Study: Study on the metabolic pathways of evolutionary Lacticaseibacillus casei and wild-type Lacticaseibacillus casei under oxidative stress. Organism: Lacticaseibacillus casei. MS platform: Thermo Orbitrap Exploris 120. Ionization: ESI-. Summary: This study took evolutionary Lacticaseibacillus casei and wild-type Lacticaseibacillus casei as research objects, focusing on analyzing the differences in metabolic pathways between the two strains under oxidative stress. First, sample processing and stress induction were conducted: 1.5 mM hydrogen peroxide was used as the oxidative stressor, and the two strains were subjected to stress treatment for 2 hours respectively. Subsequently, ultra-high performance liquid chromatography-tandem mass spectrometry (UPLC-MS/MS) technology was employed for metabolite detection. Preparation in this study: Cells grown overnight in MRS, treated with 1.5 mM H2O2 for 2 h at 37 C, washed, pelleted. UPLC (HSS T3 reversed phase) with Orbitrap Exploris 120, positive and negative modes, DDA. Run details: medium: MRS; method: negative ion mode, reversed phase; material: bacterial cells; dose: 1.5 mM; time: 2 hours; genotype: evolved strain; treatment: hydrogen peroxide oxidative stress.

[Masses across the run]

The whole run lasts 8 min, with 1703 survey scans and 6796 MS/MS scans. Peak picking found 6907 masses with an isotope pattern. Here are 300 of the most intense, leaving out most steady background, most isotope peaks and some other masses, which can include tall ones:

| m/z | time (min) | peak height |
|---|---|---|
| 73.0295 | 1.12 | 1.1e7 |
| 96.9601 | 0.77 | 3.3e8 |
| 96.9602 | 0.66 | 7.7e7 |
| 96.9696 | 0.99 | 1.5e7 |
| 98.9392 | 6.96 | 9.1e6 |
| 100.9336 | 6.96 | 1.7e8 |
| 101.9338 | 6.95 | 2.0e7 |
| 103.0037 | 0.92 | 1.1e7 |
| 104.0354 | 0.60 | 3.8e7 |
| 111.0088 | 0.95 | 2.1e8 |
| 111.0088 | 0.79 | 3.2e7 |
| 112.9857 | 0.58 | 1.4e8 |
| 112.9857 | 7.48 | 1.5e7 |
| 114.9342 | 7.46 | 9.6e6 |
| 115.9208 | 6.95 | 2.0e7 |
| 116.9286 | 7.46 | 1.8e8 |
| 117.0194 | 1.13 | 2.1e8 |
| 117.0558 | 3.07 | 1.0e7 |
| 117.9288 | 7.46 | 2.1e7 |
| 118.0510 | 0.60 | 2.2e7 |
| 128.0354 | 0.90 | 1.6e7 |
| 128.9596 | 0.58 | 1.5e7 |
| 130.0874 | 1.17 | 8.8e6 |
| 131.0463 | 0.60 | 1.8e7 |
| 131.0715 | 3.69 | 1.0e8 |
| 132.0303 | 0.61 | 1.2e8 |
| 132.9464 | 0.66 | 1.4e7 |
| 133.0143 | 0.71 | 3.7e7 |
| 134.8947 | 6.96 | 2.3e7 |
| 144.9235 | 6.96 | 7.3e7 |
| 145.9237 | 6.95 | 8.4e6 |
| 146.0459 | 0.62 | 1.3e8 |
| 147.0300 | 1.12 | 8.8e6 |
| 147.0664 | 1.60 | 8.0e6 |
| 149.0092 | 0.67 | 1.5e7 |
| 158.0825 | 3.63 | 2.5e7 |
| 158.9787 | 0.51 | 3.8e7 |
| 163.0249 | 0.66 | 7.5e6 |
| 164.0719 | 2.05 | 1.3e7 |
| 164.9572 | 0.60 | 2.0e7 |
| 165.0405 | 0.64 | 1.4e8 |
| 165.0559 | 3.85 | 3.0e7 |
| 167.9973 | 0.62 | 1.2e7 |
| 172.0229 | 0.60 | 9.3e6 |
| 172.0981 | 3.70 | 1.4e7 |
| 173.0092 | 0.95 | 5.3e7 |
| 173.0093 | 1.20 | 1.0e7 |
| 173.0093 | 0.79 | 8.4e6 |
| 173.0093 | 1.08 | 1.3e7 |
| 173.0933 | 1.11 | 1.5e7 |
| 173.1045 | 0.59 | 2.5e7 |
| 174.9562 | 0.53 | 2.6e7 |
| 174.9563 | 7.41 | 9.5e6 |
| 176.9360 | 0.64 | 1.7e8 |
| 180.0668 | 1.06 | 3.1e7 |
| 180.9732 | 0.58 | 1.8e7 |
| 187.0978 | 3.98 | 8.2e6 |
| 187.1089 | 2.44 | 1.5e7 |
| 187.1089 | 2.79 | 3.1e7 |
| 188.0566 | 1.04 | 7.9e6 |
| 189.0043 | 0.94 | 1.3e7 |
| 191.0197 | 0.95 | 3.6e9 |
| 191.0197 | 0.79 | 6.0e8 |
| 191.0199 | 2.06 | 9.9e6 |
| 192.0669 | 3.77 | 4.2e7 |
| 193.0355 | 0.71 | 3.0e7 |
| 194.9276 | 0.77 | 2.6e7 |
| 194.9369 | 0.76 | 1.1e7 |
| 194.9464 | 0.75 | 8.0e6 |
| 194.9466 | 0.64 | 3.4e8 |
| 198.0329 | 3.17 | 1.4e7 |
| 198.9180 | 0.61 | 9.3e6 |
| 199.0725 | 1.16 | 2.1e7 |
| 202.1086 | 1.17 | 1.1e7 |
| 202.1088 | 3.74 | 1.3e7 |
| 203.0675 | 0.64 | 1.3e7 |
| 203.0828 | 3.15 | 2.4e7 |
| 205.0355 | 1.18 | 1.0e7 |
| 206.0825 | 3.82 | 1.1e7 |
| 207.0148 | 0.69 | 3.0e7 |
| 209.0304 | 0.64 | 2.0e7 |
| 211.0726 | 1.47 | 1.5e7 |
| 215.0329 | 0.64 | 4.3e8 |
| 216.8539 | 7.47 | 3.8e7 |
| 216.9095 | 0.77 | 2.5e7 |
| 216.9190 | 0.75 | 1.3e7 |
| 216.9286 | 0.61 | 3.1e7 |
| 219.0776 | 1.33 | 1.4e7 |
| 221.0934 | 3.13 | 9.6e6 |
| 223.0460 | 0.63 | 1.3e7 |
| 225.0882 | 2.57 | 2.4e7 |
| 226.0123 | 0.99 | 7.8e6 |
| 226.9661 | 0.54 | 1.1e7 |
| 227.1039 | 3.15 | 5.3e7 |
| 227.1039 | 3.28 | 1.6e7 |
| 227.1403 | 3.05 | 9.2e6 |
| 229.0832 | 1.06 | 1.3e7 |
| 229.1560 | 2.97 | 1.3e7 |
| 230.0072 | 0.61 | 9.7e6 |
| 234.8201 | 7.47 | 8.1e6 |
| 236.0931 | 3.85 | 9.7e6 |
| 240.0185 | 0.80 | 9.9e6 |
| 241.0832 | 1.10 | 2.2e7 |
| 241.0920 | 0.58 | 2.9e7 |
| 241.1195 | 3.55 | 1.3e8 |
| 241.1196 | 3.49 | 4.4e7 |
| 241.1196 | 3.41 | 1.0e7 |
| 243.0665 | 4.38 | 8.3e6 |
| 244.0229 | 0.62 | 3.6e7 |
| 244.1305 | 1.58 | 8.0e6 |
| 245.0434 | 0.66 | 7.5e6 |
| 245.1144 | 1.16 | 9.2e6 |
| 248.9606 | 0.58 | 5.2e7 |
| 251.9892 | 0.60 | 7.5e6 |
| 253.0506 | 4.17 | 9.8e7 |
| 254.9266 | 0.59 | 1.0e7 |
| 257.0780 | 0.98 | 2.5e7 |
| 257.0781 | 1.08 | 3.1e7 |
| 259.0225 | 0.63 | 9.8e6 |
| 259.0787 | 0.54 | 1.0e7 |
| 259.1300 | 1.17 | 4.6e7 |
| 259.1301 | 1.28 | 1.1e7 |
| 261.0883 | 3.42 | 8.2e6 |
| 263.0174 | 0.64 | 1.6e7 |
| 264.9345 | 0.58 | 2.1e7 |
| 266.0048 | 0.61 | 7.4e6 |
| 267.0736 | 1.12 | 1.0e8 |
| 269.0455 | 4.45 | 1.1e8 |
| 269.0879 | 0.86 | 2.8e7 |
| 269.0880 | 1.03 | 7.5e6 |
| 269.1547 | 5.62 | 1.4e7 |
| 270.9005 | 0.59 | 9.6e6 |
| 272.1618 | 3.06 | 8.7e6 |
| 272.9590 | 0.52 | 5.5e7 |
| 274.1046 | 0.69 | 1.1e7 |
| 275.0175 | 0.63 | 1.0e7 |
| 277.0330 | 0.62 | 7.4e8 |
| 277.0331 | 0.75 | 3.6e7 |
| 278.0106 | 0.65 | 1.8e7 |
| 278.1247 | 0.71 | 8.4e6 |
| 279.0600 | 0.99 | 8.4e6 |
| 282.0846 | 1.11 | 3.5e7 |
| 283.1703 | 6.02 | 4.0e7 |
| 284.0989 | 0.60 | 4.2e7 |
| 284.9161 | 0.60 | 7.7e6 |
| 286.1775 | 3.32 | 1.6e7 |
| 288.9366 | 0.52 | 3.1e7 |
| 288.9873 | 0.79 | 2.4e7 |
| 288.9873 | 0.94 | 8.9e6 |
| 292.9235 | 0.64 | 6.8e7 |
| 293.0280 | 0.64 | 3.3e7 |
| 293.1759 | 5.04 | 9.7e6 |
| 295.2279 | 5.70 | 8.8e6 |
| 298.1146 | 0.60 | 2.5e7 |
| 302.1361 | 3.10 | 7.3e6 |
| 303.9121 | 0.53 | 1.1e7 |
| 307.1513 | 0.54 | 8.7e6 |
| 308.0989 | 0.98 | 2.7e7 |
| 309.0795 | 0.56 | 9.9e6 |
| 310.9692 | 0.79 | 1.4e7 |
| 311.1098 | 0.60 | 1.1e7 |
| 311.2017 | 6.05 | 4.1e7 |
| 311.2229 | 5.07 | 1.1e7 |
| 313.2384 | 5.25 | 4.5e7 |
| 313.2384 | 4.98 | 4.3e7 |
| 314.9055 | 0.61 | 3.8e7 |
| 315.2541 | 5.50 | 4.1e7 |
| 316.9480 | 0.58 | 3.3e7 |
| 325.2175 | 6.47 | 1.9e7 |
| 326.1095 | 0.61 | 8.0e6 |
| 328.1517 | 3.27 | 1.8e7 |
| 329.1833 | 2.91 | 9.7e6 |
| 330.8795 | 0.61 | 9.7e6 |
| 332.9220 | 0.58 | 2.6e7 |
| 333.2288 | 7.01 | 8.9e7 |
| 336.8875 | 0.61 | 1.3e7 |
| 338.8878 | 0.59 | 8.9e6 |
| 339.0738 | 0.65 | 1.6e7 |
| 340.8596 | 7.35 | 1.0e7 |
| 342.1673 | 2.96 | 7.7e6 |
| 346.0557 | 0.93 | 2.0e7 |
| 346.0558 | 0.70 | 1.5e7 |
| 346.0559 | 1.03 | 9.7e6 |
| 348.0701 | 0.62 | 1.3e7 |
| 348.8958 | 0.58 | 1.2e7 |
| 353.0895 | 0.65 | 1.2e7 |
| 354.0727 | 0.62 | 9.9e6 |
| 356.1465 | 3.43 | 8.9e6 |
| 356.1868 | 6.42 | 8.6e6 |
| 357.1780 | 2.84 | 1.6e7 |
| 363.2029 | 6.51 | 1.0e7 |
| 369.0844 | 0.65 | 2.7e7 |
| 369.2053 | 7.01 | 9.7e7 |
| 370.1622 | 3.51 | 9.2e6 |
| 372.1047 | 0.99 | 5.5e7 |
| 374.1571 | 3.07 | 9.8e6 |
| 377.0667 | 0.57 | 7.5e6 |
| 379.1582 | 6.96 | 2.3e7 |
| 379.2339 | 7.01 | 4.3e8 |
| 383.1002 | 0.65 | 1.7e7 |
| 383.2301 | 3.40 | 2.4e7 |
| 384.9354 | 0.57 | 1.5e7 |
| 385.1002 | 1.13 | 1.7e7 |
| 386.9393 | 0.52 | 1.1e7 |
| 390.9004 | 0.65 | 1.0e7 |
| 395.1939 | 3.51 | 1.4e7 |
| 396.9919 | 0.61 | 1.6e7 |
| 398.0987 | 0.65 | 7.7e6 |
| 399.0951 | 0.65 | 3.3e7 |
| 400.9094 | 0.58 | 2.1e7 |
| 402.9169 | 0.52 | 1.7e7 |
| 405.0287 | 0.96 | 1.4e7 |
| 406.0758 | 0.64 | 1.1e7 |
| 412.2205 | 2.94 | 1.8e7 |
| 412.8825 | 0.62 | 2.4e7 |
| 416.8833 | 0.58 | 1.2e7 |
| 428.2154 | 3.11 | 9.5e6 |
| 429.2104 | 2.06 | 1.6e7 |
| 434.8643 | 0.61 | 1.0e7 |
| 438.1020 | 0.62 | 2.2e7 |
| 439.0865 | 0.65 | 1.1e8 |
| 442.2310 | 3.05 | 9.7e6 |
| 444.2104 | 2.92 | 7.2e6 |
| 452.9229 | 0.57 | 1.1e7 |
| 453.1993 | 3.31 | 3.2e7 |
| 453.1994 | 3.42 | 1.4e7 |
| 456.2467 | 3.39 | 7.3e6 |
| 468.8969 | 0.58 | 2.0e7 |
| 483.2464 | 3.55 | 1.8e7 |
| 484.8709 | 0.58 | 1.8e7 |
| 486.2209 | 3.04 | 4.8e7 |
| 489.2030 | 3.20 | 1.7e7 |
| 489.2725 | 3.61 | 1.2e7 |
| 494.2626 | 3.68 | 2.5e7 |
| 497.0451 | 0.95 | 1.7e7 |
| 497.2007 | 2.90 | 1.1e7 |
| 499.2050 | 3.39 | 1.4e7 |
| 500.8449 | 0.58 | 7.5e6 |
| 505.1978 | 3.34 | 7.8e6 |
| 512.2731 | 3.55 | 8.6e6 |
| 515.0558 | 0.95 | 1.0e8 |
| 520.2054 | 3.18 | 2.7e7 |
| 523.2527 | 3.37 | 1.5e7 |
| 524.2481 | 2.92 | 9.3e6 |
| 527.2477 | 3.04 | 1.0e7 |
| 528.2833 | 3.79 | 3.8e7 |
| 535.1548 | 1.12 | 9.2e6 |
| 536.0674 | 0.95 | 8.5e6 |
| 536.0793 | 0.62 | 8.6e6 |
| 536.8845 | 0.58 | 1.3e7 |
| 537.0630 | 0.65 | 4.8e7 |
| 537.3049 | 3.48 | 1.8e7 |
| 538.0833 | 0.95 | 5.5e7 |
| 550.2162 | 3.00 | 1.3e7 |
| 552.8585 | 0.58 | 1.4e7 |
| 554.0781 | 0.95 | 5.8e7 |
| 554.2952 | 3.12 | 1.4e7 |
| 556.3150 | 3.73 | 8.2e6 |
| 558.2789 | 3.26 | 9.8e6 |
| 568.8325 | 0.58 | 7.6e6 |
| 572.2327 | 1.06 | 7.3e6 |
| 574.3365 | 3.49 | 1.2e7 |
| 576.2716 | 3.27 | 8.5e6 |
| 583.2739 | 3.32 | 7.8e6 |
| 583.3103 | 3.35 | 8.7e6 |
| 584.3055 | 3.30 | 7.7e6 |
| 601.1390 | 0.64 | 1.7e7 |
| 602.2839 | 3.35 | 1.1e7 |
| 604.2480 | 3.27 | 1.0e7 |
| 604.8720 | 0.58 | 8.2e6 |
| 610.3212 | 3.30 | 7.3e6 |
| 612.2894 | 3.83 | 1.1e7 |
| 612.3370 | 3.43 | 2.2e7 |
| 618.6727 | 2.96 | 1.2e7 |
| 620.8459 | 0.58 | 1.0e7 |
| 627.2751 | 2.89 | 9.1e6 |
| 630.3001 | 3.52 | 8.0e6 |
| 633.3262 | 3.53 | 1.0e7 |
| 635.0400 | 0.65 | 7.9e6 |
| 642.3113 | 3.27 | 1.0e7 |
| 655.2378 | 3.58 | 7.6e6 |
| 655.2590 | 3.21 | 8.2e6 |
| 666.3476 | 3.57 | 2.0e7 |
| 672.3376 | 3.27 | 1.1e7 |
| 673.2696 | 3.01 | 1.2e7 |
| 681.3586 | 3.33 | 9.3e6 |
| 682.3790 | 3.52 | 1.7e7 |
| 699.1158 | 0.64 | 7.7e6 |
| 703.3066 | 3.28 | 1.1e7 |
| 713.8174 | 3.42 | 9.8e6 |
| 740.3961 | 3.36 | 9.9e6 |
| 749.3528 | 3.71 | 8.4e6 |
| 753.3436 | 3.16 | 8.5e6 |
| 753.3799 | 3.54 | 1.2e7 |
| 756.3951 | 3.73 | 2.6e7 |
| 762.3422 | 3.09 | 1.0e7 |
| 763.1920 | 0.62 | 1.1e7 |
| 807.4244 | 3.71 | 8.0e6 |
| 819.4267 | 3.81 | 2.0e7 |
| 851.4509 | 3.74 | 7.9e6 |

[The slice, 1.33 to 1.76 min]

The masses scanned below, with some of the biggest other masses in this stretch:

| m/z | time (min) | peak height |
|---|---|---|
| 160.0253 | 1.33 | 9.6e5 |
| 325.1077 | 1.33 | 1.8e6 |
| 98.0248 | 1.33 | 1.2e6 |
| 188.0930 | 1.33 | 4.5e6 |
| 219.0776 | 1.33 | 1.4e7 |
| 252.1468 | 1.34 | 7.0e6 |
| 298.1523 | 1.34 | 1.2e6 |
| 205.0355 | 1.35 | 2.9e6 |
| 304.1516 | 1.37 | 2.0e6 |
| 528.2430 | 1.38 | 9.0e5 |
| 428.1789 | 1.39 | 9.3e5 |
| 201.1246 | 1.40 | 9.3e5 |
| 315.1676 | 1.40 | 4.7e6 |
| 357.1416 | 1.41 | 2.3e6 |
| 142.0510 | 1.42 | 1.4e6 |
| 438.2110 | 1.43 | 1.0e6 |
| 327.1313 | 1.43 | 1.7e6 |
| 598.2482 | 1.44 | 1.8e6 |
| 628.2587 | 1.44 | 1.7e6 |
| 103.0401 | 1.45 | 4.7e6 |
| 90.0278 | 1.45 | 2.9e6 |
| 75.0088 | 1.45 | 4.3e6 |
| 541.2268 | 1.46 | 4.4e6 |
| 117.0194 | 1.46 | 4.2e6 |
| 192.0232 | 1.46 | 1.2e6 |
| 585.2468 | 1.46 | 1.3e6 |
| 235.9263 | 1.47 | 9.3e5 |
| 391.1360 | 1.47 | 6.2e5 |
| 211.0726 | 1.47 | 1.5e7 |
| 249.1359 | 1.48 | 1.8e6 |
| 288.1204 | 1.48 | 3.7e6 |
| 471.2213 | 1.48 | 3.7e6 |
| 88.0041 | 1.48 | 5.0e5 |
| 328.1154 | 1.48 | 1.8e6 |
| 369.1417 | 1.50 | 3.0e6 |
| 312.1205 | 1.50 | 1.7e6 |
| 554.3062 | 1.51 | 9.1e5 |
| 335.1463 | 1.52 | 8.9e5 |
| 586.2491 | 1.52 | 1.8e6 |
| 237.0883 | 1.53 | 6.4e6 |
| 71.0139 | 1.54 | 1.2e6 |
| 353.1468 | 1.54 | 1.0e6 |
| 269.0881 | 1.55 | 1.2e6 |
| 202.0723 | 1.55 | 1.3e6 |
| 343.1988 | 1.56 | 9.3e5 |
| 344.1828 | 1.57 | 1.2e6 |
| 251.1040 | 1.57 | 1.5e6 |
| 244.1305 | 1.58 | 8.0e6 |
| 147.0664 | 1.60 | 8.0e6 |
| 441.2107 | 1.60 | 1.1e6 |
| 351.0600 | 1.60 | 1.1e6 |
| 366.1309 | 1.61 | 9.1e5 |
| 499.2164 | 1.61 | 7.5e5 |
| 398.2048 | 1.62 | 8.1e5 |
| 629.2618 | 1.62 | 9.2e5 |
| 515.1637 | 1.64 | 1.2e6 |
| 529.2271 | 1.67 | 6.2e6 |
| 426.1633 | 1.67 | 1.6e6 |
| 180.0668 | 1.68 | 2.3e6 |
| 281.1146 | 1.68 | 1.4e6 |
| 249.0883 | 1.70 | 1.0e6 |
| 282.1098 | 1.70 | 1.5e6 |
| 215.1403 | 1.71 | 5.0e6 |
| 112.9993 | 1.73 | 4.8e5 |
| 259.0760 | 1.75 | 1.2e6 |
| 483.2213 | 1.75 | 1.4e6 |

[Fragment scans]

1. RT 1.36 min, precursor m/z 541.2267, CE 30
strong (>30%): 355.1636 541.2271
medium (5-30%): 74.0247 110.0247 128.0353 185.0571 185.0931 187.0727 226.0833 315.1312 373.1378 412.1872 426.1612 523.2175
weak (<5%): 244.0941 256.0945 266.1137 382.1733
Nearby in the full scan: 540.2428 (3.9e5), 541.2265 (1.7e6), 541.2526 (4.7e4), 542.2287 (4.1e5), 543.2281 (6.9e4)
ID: Ion formula C22H33N6O10-; adduct and structure open.
Peaks:
  74.0247: C2H4NO2-
  110.0247: C5H4NO2-
  128.0353: C5H6NO3-
  185.0571: C7H9N2O4-
  185.0931: C8H13N2O3-
  187.0727: C7H11N2O4-
  226.0833: C9H12N3O4-
  244.0941: C9H14N3O5-
  256.0945: C10H14N3O5-
  315.1312: C12H19N4O6-
  355.1636: C17H25NO7-•
  382.1733: C16H24N5O6-
  412.1872: C20H24N6O4-•
  523.2175: C22H31N6O9-
  541.2271: C22H33N6O10- precursor

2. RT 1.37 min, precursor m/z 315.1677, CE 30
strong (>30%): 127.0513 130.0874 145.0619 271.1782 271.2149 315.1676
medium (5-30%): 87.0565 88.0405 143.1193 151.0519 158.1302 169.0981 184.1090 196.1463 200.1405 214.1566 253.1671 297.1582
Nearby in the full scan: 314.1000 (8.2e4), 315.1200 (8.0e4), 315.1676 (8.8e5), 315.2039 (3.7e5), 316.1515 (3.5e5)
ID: C13H23N4O5-; most likely C13H24N4O5 as [M-H]-. No structure assigned.
Peaks:
  87.0565: C3H7N2O-
  88.0405: C3H6NO2-
  127.0513: C5H7N2O2-
  130.0874: C6H12NO2-
  143.1193: C7H15N2O-
  145.0619: C5H9N2O3-
  151.0519: C7H7N2O2-
  158.1302: C7H16N3O-
  169.0981: C8H13N2O2-
  184.1090: C8H14N3O2-
  196.1463: C10H18N3O-
  200.1405: C9H18N3O2-
  214.1566: C10H20N3O2-
  253.1671: C12H21N4O2-
  271.1782: C12H23N4O3-
  315.1676: C13H23N4O5- precursor

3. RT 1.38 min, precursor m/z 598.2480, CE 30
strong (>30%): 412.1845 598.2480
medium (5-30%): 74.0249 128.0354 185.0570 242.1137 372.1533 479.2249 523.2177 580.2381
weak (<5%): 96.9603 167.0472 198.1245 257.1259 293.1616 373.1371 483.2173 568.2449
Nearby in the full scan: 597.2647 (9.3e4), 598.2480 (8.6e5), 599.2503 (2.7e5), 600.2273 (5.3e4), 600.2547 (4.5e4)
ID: C24H36N7O11-; most likely C24H37N7O11 as [M-H]-. No structure assigned.
Peaks:
  74.0249: C2H4NO2-
  128.0354: C5H6NO3-
  167.0472: C7H7N2O3-
  185.0570: C7H9N2O4-
  198.1245: C9H16N3O2-
  242.1137: C8H14N6O3-•
  257.1259: C10H17N4O4-
  372.1533: C14H22N5O7-
  373.1371: C14H21N4O8-
  412.1845: C17H26N5O7-
  580.2381: C24H34N7O10-
  598.2480: C24H36N7O11- precursor

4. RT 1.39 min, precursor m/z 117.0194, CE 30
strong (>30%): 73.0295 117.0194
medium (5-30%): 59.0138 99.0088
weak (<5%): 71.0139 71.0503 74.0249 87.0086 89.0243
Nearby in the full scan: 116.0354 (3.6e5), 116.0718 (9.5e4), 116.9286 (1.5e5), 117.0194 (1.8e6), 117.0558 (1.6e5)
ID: Ion formula C4H5O4-; adduct and structure open.
Peaks:
  59.0138: C2H3O2-
  71.0139: C3H3O2-
  73.0295: C3H5O2-
  99.0088: C4H3O3-
  117.0194: C4H5O4- precursor

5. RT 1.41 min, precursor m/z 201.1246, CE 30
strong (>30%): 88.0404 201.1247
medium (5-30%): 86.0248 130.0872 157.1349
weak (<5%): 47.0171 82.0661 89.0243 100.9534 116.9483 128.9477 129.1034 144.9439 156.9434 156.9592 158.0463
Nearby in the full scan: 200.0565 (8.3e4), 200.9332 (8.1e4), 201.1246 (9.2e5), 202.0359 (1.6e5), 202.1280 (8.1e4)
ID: C9H17N2O3-; most likely C9H18N2O3 as [M-H]-. No structure assigned. Class: Carboxylic acids and derivatives.
Peaks:
  86.0248: C3H4NO2-
  88.0404: C3H6NO2-
  89.0243: C3H5O3-
  129.1034: C6H13N2O-
  130.0872: C6H12NO2-
  157.1349: C8H17N2O-
  201.1247: C9H17N2O3- precursor

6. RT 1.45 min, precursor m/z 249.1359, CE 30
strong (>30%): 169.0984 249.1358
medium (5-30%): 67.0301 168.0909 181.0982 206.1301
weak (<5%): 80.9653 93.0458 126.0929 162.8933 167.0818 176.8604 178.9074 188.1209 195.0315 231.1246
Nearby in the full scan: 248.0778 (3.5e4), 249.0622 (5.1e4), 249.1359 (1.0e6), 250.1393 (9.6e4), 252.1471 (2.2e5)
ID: [M-H]- of C12H18N4O2; a weak lead is Cyclo(histidyl-leucyl), CC(C)CC1NC(=O)C(Cc2cnc[nH]2)NC1=O or something close to it. Class: Carboxylic acids and derivatives.
Peaks:
  67.0301: C3H3N2-
  93.0458: C5H5N2-
  169.0984: C8H13N2O2-
  181.0982: C9H13N2O2-
  206.1301: C11H16N3O-
  249.1358: C12H17N4O2- precursor

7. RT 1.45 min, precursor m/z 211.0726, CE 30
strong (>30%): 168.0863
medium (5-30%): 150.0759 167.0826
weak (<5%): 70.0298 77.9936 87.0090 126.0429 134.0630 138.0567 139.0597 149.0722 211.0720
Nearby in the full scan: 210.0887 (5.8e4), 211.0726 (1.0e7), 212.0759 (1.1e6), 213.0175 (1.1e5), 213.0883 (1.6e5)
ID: Ion formula C9H11N2O4-; adduct and structure open. A better scan would help confirm this. Some main peaks are unassigned, so the spectrum may be mixed.

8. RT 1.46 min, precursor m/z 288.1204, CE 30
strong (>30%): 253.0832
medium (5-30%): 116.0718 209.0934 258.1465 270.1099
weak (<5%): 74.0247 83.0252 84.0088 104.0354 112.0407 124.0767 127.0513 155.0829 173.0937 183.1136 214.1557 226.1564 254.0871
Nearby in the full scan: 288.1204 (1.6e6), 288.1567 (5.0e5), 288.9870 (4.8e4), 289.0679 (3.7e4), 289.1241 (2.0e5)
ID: [M-H]- of C11H19N3O6; a weak lead is Asp-Gly-Val, CC(C)C(NC(=O)CNC(=O)C(N)CC(=O)O)C(=O)O or something close to it. Class: Polypeptides.
Peaks:
  74.0247: C2H4NO2-
  116.0718: C5H10NO2-
  209.0934: C10H13N2O3-
  253.0832: C11H13N2O5-
  270.1099: C11H16N3O5-

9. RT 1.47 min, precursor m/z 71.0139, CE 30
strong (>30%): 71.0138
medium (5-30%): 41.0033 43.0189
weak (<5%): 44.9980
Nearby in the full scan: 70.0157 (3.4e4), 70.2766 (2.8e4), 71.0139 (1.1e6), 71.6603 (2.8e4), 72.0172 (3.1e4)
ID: [M-H]- of C3H4O2; best candidate, uncertain: Acrylic acid, C=CC(=O)O.
Ranked candidates for C3H4O2 [M-H]-:
  Acrylic acid, C=CC(=O)O, p=0.59
  other, p=0.41
Peaks:
  41.0033: C2HO-
  43.0189: C2H3O-
  44.9980: CHO2-
  71.0138: C3H3O2- precursor

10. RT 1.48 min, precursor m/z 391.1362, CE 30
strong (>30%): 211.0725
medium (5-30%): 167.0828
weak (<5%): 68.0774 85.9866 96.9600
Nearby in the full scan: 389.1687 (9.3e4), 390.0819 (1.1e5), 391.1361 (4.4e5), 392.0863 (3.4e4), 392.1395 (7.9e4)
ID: Tentative composition C15H23N2O10-. Class: Carboxylic acids and derivatives.
Peaks:
  167.0828: C8H11N2O2-
  211.0725: C9H11N2O4-

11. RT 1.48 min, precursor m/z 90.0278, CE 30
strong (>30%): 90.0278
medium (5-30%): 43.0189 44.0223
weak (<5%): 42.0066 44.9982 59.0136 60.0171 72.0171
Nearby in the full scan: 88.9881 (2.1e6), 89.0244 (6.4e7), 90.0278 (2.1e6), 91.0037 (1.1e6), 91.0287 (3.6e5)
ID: Ion formula C3H5O3-; adduct and structure open. What was isolated is the M+1 isotope of that ion.

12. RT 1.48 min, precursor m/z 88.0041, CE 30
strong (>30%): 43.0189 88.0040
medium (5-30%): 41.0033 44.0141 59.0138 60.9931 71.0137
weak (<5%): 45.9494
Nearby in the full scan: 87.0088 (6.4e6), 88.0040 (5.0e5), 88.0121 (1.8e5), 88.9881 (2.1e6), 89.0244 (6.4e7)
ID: Ion formula C2H2NO3-; adduct and structure open. Some main peaks are unassigned, so the spectrum may be mixed.

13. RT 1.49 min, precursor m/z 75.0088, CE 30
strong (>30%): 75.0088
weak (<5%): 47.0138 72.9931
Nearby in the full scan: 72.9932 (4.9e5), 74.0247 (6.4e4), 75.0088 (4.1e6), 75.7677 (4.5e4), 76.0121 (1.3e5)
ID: Ion formula C2H3O3-; adduct and structure open. Possibly formed in the source.

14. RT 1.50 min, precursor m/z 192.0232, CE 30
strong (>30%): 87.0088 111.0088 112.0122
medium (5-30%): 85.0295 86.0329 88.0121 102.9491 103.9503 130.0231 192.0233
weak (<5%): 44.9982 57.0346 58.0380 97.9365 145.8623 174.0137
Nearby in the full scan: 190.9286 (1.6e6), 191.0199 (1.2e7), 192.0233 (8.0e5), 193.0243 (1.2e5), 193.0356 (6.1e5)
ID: Ion formula C6H7O7-; adduct and structure open. What was isolated is the M+1 isotope of that ion.

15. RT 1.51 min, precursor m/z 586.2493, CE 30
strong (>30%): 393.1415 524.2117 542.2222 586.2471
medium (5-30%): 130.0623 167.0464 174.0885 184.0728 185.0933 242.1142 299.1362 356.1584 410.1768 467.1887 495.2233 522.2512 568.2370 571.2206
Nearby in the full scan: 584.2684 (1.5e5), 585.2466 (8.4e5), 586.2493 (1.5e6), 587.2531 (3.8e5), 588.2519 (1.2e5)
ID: By mass alone: 174.0885 C6H12N3O3-. Ranked ion formulas (unconfirmed): C24H40N7O6S2- 0.22. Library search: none.

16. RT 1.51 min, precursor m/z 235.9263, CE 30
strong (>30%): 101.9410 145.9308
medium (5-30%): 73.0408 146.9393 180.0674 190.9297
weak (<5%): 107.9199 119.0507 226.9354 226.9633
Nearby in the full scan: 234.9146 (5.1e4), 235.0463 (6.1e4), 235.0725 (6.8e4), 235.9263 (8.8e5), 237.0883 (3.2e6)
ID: Likely inorganic or metal-containing ion.

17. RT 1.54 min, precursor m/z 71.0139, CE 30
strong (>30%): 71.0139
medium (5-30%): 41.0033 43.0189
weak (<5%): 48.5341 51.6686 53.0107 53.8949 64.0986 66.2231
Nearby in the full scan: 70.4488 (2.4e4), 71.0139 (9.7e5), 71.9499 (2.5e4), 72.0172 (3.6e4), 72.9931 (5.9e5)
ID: Tentative composition C3H3O2-.
Ranked candidates for C3H4O2 [M-H]-:
  Acrylic acid, C=CC(=O)O, p=0.11
  other, p=0.89
Peaks:
  41.0033: C2HO-
  43.0189: C2H3O-
  71.0139: C3H3O2- precursor

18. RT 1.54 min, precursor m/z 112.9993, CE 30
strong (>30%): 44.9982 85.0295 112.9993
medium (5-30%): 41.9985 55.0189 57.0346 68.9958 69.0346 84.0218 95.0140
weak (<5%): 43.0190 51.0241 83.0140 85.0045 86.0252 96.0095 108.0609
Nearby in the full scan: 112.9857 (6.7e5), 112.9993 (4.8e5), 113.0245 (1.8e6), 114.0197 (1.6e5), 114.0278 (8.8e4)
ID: C3HN2O3-; most likely C3H2N2O3 as [M-H]-. No structure assigned. Some main peaks are unassigned, so the spectrum may be mixed. The spectrum may be mixed.

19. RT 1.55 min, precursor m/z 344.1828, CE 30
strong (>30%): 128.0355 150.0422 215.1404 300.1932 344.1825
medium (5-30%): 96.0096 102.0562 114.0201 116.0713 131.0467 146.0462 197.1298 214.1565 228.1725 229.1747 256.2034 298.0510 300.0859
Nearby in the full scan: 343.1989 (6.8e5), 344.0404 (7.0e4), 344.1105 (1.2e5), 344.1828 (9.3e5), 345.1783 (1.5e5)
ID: Tentative composition C15H26N3O6-.
Peaks:
  96.0096: C4H2NO2-
  102.0562: C4H8NO2-
  114.0201: C4H4NO3-
  116.0713: C5H10NO2-
  128.0355: C5H6NO3-
  131.0467: C4H7N2O3-
  146.0462: C5H8NO4-
  197.1298: C10H17N2O2-
  214.1565: C10H20N3O2-
  215.1404: C10H19N2O3-
  228.1725: C11H22N3O2-
  256.2034: C13H26N3O2-
  300.1932: C14H26N3O4-
  344.1825: C15H26N3O6- precursor

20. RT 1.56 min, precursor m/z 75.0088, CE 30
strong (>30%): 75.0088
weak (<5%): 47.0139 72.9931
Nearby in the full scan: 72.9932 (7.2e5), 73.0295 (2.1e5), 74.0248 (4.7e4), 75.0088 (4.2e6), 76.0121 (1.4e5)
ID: Ion formula C2H3O3-; adduct and structure open. Possibly formed in the source.

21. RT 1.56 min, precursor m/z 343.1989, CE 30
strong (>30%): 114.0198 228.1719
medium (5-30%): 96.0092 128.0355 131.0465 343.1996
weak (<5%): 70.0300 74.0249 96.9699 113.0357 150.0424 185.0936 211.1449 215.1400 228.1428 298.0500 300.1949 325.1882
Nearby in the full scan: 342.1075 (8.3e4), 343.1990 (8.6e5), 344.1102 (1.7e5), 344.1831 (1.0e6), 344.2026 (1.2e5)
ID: Ion formula C15H27N4O5-; adduct and structure open.
Peaks:
  70.0300: C3H4NO-
  96.0092: C4H2NO2-
  114.0198: C4H4NO3-
  128.0355: C5H6NO3-
  131.0465: C4H7N2O3-
  228.1719: C11H22N3O2-
  325.1882: C15H25N4O4-
  343.1996: C15H27N4O5- precursor

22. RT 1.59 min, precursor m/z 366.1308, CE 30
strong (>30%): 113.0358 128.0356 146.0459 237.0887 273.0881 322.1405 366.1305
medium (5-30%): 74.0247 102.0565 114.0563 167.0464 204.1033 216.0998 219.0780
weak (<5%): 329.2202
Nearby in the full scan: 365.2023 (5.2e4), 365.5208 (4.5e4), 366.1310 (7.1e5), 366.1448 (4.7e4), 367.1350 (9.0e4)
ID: [M-H]- of C16H21N3O7; a weak lead is Gly-Tyr-Glu, NCC(=O)NC(Cc1ccc(O)cc1)C(=O)NC(CCC(=O)O)C(=O)O or something close to it.
Peaks:
  74.0247: C2H4NO2-
  102.0565: C4H8NO2-
  113.0358: C4H5N2O2-
  114.0563: C5H8NO2-
  128.0356: C5H6NO3-
  146.0459: C5H8NO4-
  167.0464: C7H7N2O3-
  204.1033: C12H14NO2-
  216.0998: C8H14N3O4-
  219.0780: C11H11N2O3-
  237.0887: C11H13N2O4-
  273.0881: C14H13N2O4-
  322.1405: C15H20N3O5-
  366.1305: C16H20N3O7- precursor

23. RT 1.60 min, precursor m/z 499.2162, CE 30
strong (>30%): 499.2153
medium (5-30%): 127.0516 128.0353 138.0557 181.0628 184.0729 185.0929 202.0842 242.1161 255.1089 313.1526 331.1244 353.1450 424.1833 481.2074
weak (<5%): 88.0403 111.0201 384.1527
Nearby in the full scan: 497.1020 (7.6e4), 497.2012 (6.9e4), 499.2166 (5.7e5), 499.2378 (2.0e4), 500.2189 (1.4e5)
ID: C20H31N6O9-; most likely C20H32N6O9 as [M-H]-. No structure assigned.
Peaks:
  88.0403: C3H6NO2-
  111.0201: C4H3N2O2-
  127.0516: C5H7N2O2-
  128.0353: C5H6NO3-
  138.0557: C7H8NO2-
  181.0628: C8H9N2O3-
  184.0729: C7H10N3O3-
  185.0929: C8H13N2O3-
  202.0842: C7H12N3O4-
  242.1161: C12H18O5-•
  255.1089: C9H19O8-
  313.1526: C13H21N4O5-
  384.1527: C15H22N5O7-
  424.1833: C18H26N5O7-
  499.2153: C20H31N6O9- precursor

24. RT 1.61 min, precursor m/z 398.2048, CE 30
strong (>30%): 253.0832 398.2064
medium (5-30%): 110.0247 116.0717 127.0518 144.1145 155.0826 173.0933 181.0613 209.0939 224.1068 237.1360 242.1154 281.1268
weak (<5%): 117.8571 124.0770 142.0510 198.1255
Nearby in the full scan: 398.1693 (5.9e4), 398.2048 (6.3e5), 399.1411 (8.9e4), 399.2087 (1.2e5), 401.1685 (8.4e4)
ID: Ranked ion formulas (unconfirmed): C17H28N5O6- 0.74. If right, neutral C17H29N5O6, [M-H]-. If C17H28N5O6-: fragments: 253.0832 C11H13N2O5-, 242.1154 C10H16N3O4-, 237.1360 C11H17N4O2-, 209.0939 C10H13N2O3-, 198.1255 C9H16N3O2-, 181.0613 C8H9N2O3-, 173.0933 C7H13N2O3-, 155.0826 C7H11N2O2-, 144.1145 C6H14N3O-, 127.0518 C5H7N2O2-, 124.0770 C7H10NO-, 116.0717 C5H10NO2-, 110.0247 C5H4NO2-. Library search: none.

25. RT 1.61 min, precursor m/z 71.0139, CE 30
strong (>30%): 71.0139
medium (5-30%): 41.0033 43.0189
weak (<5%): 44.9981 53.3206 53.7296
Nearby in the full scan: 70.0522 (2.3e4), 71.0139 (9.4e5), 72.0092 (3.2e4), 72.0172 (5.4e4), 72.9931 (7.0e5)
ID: C3H3O2-; most likely C3H4O2 as [M-H]-. No structure assigned.
Ranked candidates for C3H4O2 [M-H]-:
  Acrylic acid, C=CC(=O)O, p=0.36
  other, p=0.64
Peaks:
  41.0033: C2HO-
  43.0189: C2H3O-
  44.9981: CHO2-
  71.0139: C3H3O2- precursor

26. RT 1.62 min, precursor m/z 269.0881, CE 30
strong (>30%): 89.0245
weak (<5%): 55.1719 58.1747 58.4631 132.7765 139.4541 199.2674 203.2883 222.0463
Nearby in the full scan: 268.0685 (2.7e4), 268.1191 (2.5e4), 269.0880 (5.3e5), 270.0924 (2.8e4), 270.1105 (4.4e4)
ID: Ion formula C9H17O9-; adduct and structure open. A better scan would help confirm this.
Peaks:
  89.0245: C3H5O3-

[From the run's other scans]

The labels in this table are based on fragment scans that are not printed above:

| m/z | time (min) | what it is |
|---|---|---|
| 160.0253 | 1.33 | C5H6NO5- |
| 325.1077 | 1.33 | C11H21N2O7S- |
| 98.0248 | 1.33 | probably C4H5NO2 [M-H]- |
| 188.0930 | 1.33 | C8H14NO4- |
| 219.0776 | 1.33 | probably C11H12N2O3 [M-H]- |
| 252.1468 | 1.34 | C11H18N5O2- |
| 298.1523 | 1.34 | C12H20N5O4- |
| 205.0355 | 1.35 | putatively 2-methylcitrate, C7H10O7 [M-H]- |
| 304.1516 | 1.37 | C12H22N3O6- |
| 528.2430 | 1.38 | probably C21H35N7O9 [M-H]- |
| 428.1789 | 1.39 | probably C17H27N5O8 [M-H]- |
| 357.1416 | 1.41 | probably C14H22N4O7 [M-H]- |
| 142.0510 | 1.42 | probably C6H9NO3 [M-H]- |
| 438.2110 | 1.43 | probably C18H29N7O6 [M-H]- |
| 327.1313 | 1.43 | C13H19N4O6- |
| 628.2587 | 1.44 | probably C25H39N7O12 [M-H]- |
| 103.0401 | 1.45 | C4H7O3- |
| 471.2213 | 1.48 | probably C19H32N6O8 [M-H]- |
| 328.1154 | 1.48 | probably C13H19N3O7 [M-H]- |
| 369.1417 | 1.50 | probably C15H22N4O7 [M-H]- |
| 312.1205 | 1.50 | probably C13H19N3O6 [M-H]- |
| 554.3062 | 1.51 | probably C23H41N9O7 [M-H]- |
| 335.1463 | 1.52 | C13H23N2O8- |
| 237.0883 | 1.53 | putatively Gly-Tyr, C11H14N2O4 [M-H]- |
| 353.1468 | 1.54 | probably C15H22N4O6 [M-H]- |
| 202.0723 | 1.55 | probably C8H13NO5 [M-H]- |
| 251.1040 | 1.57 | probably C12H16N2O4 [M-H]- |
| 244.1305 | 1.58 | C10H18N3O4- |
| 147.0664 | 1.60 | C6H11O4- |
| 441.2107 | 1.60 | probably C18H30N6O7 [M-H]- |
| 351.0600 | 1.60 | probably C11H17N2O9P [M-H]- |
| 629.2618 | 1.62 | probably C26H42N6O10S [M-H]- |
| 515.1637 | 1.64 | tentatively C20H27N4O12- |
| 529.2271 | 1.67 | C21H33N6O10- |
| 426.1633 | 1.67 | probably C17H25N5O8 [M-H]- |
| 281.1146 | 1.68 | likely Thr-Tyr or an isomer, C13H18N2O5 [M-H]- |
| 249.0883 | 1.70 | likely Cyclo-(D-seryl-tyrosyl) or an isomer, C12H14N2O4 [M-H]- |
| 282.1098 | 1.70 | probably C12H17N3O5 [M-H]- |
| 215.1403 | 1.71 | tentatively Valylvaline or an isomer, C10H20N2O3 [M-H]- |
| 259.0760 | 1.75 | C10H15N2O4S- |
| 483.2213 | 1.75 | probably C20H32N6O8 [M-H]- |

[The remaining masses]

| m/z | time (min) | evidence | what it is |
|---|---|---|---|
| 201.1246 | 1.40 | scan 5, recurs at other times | probably C9H18N2O3 [M-H]- (perhaps background, or a peak's tail) |
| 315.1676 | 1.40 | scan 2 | probably C13H24N4O5 [M-H]- |
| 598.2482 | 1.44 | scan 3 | probably C24H37N7O11 [M-H]- |
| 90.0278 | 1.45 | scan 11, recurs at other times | perhaps an isotope peak of C3H5O3- (perhaps background, or a peak's tail) |
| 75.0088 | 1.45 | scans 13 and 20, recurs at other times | probably C2H3O3- (perhaps background, or a peak's tail) |
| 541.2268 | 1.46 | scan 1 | C22H33N6O10- |
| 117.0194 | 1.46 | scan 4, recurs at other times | C4H5O4- (perhaps background, or a peak's tail) |
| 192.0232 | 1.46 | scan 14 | perhaps an isotope peak of C6H7O7- |
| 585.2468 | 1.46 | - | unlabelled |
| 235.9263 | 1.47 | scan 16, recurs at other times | probably an inorganic or metal-containing ion (perhaps background, or a peak's tail) |
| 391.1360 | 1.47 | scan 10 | tentatively C15H23N2O10- |
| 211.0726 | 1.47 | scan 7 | probably C9H11N2O4- (the spectrum may be mixed) |
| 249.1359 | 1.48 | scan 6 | tentatively Cyclo(histidyl-leucyl) or an isomer, C12H18N4O2 [M-H]- |
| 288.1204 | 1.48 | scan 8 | tentatively Asp-Gly-Val or an isomer, C11H19N3O6 [M-H]- |
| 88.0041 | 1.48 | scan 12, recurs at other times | probably C2H2NO3- (the spectrum may be mixed) (perhaps background, or a peak's tail) |
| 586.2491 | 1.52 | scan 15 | unlabelled |
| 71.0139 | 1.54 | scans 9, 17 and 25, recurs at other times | tentatively Acrylic acid, C3H4O2 [M-H]- (perhaps background, or a peak's tail) |
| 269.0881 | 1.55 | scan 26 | probably C9H17O9- |
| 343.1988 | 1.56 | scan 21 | C15H27N4O5- |
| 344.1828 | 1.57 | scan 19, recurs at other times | tentatively C15H26N3O6- (perhaps background, or a peak's tail) |
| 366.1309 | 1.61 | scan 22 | tentatively Gly-Tyr-Glu or an isomer, C16H21N3O7 [M-H]- |
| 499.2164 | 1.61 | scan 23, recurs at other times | probably C20H32N6O9 [M-H]- (perhaps background, or a peak's tail) |
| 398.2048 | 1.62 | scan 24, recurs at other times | unlabelled (perhaps background, or a peak's tail) |
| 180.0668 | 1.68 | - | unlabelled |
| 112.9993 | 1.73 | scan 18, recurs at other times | probably C3H2N2O3 [M-H]- (the spectrum may be mixed) (perhaps background, or a peak's tail) |